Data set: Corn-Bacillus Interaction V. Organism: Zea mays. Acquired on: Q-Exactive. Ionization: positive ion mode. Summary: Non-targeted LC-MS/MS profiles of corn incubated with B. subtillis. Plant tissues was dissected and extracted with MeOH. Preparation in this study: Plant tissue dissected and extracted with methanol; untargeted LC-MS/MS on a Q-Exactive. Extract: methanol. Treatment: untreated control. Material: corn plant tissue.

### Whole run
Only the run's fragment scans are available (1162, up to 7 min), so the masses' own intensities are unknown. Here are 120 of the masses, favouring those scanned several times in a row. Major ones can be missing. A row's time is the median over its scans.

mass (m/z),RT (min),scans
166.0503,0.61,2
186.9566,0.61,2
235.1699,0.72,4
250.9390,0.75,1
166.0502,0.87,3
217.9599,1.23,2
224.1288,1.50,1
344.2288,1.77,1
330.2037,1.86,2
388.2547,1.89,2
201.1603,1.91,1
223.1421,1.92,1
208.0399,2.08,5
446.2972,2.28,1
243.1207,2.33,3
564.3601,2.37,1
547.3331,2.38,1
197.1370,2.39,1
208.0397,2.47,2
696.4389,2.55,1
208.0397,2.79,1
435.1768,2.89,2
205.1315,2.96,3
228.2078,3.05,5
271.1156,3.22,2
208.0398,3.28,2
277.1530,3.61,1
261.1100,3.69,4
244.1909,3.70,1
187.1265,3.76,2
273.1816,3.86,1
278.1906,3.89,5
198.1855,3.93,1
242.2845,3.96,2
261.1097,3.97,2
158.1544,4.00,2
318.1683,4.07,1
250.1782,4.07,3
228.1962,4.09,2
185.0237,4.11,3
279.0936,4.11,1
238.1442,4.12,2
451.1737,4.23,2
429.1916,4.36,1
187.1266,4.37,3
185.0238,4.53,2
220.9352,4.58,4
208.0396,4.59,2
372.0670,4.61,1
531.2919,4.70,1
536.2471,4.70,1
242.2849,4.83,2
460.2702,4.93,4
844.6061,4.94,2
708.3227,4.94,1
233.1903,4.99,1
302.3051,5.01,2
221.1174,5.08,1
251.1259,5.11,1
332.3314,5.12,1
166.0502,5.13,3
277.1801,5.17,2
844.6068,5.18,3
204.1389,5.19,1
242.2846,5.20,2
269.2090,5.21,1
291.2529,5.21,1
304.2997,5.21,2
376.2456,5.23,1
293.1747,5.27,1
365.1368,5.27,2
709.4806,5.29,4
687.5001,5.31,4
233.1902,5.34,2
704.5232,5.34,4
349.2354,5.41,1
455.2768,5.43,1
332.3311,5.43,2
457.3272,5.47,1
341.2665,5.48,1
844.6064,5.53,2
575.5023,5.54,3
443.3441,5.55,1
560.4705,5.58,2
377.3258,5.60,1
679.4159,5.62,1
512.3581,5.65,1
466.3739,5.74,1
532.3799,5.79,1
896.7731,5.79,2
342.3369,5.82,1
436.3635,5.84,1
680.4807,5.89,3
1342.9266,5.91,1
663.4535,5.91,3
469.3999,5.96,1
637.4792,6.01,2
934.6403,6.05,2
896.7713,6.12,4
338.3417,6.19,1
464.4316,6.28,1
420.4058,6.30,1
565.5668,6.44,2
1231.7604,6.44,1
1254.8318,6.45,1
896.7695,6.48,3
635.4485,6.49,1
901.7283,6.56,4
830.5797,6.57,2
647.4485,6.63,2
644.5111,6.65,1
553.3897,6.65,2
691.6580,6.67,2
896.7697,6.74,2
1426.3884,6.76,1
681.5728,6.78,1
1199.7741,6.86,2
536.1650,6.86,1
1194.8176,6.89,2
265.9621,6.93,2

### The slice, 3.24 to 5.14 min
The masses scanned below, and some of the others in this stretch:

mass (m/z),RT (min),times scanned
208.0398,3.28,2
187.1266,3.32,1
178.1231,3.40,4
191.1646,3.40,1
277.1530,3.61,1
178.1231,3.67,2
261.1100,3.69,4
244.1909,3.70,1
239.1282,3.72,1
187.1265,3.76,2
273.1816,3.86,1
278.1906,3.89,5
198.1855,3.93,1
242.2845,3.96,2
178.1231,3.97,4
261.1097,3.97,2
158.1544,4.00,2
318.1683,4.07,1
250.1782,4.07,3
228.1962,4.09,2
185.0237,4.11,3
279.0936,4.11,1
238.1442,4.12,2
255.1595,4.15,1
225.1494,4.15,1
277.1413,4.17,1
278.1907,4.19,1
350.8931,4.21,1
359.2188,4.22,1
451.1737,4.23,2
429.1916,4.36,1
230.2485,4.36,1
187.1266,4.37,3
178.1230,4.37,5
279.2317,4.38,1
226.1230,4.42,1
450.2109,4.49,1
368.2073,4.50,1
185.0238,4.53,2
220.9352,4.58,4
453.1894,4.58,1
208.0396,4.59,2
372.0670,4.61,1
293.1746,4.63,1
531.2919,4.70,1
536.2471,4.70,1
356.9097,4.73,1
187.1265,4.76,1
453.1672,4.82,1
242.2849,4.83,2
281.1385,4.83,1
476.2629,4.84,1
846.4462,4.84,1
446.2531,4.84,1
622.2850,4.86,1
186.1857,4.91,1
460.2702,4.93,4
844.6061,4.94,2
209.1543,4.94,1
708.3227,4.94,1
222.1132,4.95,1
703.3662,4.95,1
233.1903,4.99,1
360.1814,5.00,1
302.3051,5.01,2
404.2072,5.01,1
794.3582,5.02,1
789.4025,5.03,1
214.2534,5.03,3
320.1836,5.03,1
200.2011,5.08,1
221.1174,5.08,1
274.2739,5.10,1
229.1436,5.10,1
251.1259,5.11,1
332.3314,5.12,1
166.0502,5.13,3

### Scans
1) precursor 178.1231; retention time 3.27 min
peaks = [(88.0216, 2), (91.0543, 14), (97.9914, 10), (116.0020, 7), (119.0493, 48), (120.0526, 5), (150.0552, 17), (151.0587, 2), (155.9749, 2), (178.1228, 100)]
Fragment formulas: 119.0493 C8H7O+, 91.0543 C7H7+. The ion is C11H16NO+. Confidence 0.96.

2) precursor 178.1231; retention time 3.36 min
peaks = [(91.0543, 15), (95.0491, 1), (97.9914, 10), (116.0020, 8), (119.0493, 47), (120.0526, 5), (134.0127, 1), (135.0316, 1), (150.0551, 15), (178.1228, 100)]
Fragment formulas: 119.0493 C8H7O+, 91.0543 C7H7+. The ion is C11H16NO+. Confidence 0.96.

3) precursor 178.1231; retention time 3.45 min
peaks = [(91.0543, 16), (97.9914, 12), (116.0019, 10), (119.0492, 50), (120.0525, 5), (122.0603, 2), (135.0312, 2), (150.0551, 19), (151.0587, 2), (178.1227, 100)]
Assigned ions: 119.0492 C8H7O+, 91.0543 C7H7+. The ion is C11H16NO+. Confidence 0.96.

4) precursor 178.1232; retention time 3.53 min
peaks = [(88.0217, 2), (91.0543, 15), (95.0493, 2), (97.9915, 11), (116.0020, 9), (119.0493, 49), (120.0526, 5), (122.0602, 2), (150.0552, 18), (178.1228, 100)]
Assigned ions: 119.0493 C8H7O+, 91.0543 C7H7+. The ion is C11H16NO+. Confidence 0.96.

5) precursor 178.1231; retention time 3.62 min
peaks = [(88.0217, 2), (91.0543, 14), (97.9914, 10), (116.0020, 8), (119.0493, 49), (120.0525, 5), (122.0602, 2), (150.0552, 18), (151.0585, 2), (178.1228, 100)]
Fragments: 119.0493 C8H7O+, 91.0543 C7H7+. The ion is C11H16NO+. Confidence 0.96.

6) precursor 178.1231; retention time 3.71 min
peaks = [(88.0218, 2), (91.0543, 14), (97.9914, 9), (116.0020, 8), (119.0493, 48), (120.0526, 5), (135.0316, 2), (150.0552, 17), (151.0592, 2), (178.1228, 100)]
The ion is C11H16NO+. Confidence 0.96.

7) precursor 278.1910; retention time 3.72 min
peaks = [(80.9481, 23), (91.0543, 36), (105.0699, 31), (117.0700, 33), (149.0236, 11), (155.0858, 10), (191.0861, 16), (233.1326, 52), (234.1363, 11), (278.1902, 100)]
Assigned ions: 233.1326 C18H17+, 91.0543 C7H7+. The ion is C20H24N+. Confidence 1.00. Likely class: Dibenzocycloheptenes.

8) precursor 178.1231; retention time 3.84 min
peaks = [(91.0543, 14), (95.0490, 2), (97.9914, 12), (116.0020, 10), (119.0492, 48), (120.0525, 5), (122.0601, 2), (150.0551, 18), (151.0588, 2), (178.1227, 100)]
Assigned ions: 119.0492 C8H7O+, 91.0543 C7H7+. The ion is C11H16NO+. Confidence 0.96.

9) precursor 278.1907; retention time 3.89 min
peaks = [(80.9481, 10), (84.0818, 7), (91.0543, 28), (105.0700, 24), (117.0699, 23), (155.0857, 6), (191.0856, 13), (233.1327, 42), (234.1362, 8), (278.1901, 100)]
Peaks explained: 233.1327 C18H17+, 117.0699 C9H9+, 105.0700 C8H9+, 91.0543 C7H7+. The ion is C20H24N+. Confidence 1.00. Likely class: Dibenzocycloheptenes.

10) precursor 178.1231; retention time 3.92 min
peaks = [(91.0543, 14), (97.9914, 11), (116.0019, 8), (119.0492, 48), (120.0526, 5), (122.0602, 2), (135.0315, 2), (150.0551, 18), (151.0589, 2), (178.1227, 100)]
Assigned product ions: 119.0492 C8H7O+, 91.0543 C7H7+. The ion is C11H16NO+. Confidence 0.96.

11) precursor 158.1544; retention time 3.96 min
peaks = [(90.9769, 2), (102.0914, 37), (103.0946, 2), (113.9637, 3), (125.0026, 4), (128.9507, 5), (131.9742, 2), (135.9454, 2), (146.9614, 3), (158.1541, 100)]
C9H20NO+; most likely C9H19NO as [M+H]+. No structure assigned. Confidence 0.97.

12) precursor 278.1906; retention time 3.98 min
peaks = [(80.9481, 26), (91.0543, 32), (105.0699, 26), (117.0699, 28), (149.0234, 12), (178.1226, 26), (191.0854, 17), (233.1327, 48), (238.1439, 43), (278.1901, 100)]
Fragments: 233.1327 C18H17+, 117.0699 C9H9+, 91.0543 C7H7+. The ion is C20H24N+. Confidence 1.00. Likely class: Dibenzocycloheptenes.

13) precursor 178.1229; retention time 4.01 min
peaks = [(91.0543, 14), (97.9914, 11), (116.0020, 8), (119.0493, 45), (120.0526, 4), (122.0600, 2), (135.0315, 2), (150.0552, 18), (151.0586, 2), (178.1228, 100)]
The ion is C11H16NO+. Confidence 0.96.

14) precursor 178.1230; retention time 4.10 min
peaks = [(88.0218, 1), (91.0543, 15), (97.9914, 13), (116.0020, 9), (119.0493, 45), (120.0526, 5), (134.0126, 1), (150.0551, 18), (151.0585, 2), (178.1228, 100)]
Assigned ions: 119.0493 C8H7O+, 91.0543 C7H7+. The ion is C11H16NO+. Confidence 0.96.

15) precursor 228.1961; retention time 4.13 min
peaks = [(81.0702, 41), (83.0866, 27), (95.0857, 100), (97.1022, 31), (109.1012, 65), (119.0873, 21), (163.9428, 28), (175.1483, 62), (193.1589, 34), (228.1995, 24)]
Fragment formulas: 175.1483 C13H19+, 109.1012 C8H13+, 95.0857 C7H11+, 81.0702 C6H9+. The ion is C13H26NO2+. Confidence 1.00. Likely class: Fatty Acyls.

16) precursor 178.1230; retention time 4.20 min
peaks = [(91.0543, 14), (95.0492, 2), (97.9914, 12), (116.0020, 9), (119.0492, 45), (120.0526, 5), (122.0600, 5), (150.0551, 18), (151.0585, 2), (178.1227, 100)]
Assigned ions: 122.0600 C7H8NO+, 119.0492 C8H7O+, 95.0492 C6H7O+, 91.0543 C7H7+. The ion is C11H16NO+. Confidence 0.96.

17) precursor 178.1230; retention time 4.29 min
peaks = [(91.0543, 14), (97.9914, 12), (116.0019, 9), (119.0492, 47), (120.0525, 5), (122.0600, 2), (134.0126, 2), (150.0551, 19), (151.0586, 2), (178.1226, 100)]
Fragments: 122.0600 C7H8NO+, 119.0492 C8H7O+, 91.0543 C7H7+. The ion is C11H16NO+. Confidence 0.96.

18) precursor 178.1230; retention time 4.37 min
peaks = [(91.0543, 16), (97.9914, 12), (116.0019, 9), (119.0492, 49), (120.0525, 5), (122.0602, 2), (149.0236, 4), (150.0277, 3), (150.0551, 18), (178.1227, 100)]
Fragment formulas: 119.0492 C8H7O+, 91.0543 C7H7+. The ion is C11H16NO+. Confidence 0.96.

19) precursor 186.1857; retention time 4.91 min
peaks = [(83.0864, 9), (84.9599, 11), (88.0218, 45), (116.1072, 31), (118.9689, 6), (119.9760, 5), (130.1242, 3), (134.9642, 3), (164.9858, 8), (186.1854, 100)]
Peaks explained: 116.1072 C6H14NO+, 83.0864 C6H11+. C11H24NO+; most likely C11H23NO as [M+H]+. No structure assigned.

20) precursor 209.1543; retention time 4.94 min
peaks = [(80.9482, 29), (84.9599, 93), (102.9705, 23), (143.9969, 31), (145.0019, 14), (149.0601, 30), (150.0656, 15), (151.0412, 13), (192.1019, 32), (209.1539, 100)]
Best ion formula, uncertain: C13H21O2+. The call may need more than this one scan. Some main peaks are unassigned, so the spectrum may be mixed.

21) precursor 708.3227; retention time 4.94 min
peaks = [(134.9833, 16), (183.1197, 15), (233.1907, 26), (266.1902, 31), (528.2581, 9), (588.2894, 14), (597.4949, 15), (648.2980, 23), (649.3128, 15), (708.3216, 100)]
Losses from the precursor: C6H12O6 to 528.2581.

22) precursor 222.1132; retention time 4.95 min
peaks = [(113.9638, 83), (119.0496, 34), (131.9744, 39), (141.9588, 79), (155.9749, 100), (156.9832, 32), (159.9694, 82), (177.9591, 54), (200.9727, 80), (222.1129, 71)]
Best ion formula, uncertain: C12H16NO3+. The call may need more than this one scan. Some main peaks are unassigned, so the spectrum may be mixed.

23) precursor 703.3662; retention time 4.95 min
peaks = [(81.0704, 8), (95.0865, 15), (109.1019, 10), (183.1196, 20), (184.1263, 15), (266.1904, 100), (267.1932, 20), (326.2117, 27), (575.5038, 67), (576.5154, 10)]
Not annotated.

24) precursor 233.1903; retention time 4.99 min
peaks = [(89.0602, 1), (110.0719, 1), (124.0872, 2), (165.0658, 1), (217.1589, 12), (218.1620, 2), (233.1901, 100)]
Best ion formula, uncertain: C16H25O+. Confidence 0.52.
Possible structures for C16H24O [M+H]+ (probability): 1-(3,5-ditert-butylphenyl)ethanone, CC(=O)c1cc(C(C)(C)C)cc(C(C)(C)C)c1 16%; not listed 84%

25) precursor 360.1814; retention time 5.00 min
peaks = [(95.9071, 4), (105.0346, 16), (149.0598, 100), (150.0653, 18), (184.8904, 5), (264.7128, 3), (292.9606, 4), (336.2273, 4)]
Best ion formula, uncertain: C20H26NO5+. A better scan would help confirm this. Confidence 0.80.

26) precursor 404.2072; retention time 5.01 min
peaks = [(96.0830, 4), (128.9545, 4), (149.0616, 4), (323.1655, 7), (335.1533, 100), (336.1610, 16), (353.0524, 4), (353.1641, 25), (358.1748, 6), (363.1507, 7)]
Tentative formulas, best first: C22H30NO6+, score 0.43.

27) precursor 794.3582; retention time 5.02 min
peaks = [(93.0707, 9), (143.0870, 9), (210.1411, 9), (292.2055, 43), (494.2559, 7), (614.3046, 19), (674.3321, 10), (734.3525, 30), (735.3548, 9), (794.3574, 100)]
No annotation.

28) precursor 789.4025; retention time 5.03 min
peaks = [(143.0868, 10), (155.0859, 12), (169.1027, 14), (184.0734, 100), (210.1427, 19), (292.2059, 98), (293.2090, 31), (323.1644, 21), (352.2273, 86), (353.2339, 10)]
No confident match or formula.

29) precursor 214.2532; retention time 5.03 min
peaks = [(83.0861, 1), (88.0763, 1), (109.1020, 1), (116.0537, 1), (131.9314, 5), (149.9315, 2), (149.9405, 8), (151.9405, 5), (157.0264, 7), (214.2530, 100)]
The ion is C14H32N+. A better scan would help confirm this.

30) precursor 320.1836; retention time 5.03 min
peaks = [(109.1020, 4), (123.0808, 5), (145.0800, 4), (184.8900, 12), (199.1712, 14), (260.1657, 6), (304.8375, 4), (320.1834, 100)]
Best ion formula, uncertain: C16H27NNaO4+. A better scan would help confirm this.

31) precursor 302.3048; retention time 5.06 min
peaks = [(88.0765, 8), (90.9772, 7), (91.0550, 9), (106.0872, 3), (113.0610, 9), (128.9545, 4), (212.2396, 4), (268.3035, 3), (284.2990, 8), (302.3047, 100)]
The ion is C18H40NO2+. A better scan would help confirm this.

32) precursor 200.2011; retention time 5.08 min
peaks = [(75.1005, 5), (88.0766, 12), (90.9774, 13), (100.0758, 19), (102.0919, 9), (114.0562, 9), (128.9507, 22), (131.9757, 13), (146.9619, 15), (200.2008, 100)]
Assigned ions: 102.0919 C5H12NO+, 100.0758 C5H10NO+, 88.0766 C4H10NO+. C12H26NO+; most likely C12H25NO as [M+H]+. No structure assigned.

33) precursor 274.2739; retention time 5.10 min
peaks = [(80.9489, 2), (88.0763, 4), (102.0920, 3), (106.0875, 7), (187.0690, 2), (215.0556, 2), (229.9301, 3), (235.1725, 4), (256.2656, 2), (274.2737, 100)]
Assigned ions: 102.0920 C5H12NO+, 88.0763 C4H10NO+. The ion is C16H36NO2+.

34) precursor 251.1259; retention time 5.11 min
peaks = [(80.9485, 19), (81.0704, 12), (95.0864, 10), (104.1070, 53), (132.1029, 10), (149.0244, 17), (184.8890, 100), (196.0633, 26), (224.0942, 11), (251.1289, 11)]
The ion is C12H20NaO4+. This ion alone may not settle the call. Some main peaks are unassigned, so the spectrum may be mixed.

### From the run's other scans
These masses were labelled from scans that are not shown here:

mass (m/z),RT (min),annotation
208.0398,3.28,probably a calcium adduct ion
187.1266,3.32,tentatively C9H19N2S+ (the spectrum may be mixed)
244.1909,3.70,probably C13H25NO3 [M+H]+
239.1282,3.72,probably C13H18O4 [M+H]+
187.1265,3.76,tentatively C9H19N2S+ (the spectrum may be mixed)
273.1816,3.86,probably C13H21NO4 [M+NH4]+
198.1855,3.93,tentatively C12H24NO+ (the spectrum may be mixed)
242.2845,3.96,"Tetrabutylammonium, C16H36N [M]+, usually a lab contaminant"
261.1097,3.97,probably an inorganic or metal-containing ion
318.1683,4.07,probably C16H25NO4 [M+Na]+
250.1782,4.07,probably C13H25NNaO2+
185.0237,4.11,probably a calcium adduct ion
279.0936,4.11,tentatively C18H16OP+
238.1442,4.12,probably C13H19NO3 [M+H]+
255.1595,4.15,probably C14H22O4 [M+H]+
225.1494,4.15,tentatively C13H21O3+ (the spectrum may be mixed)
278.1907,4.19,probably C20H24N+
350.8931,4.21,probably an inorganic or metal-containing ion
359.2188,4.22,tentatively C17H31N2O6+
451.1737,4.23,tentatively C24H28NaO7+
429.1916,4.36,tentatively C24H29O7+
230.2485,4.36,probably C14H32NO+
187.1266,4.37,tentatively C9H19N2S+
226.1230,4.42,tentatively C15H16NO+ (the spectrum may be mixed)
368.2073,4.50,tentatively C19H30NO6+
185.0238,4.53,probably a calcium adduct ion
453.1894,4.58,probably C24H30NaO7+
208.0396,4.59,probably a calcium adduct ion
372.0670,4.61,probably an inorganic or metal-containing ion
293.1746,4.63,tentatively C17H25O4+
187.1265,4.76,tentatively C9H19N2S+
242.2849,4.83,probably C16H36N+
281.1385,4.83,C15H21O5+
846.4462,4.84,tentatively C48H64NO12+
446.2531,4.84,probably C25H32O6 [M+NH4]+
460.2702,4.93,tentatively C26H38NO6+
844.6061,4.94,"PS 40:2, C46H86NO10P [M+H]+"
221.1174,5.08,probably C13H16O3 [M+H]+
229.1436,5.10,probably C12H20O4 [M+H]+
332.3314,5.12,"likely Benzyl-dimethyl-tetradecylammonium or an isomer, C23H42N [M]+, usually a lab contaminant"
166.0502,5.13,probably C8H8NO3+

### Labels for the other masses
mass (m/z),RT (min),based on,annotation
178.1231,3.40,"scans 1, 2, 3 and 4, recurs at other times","C11H16NO+ (perhaps background, or a peak's tail)"
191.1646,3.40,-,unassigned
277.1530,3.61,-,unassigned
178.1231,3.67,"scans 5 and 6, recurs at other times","C11H16NO+ (perhaps background, or a peak's tail)"
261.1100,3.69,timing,probably [M+Na]+ of the molecule that gives 239.1282 (C13H18O4)
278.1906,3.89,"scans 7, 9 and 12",C20H24N+
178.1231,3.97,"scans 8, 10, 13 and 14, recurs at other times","C11H16NO+ (perhaps background, or a peak's tail)"
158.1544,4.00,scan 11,probably C9H19NO [M+H]+
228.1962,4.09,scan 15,C13H26NO2+
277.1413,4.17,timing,probably [M+Na]+ of the molecule that gives 255.1595 (C14H22O4)
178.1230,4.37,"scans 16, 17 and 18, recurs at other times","C11H16NO+ (perhaps background, or a peak's tail)"
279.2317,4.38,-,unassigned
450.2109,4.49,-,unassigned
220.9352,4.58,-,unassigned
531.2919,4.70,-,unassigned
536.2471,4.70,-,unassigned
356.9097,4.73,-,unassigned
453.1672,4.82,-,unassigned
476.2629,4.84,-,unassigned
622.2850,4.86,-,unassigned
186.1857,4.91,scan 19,probably C11H23NO [M+H]+
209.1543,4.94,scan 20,tentatively C13H21O2+ (the spectrum may be mixed)
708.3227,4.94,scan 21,unassigned
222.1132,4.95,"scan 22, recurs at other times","tentatively C12H16NO3+ (the spectrum may be mixed) (perhaps background, or a peak's tail)"
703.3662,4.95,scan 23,unassigned
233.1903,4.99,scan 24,tentatively C16H25O+
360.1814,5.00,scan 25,tentatively C20H26NO5+
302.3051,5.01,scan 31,probably C18H40NO2+
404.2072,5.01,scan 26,unassigned
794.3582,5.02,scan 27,unassigned
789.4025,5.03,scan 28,unassigned
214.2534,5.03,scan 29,probably C14H32N+
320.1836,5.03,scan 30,tentatively C16H27NNaO4+
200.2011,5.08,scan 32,probably C12H25NO [M+H]+
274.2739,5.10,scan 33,probably C16H36NO2+
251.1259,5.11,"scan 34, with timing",probably [M+Na]+ of the molecule that gives 229.1436 (C12H20O4)

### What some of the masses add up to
- At 3.72 min, 2 masses probably come from one molecule, C13H18O4: 239.1282 [M+H]+ and 261.1100 [M+Na]+.
- At 4.15 min, 2 masses probably come from one molecule, C14H22O4: 255.1595 [M+H]+ and 277.1413 [M+Na]+.
- At 5.10 min, 2 masses probably come from one molecule, C12H20O4: 229.1436 [M+H]+ and 251.1259 [M+Na]+.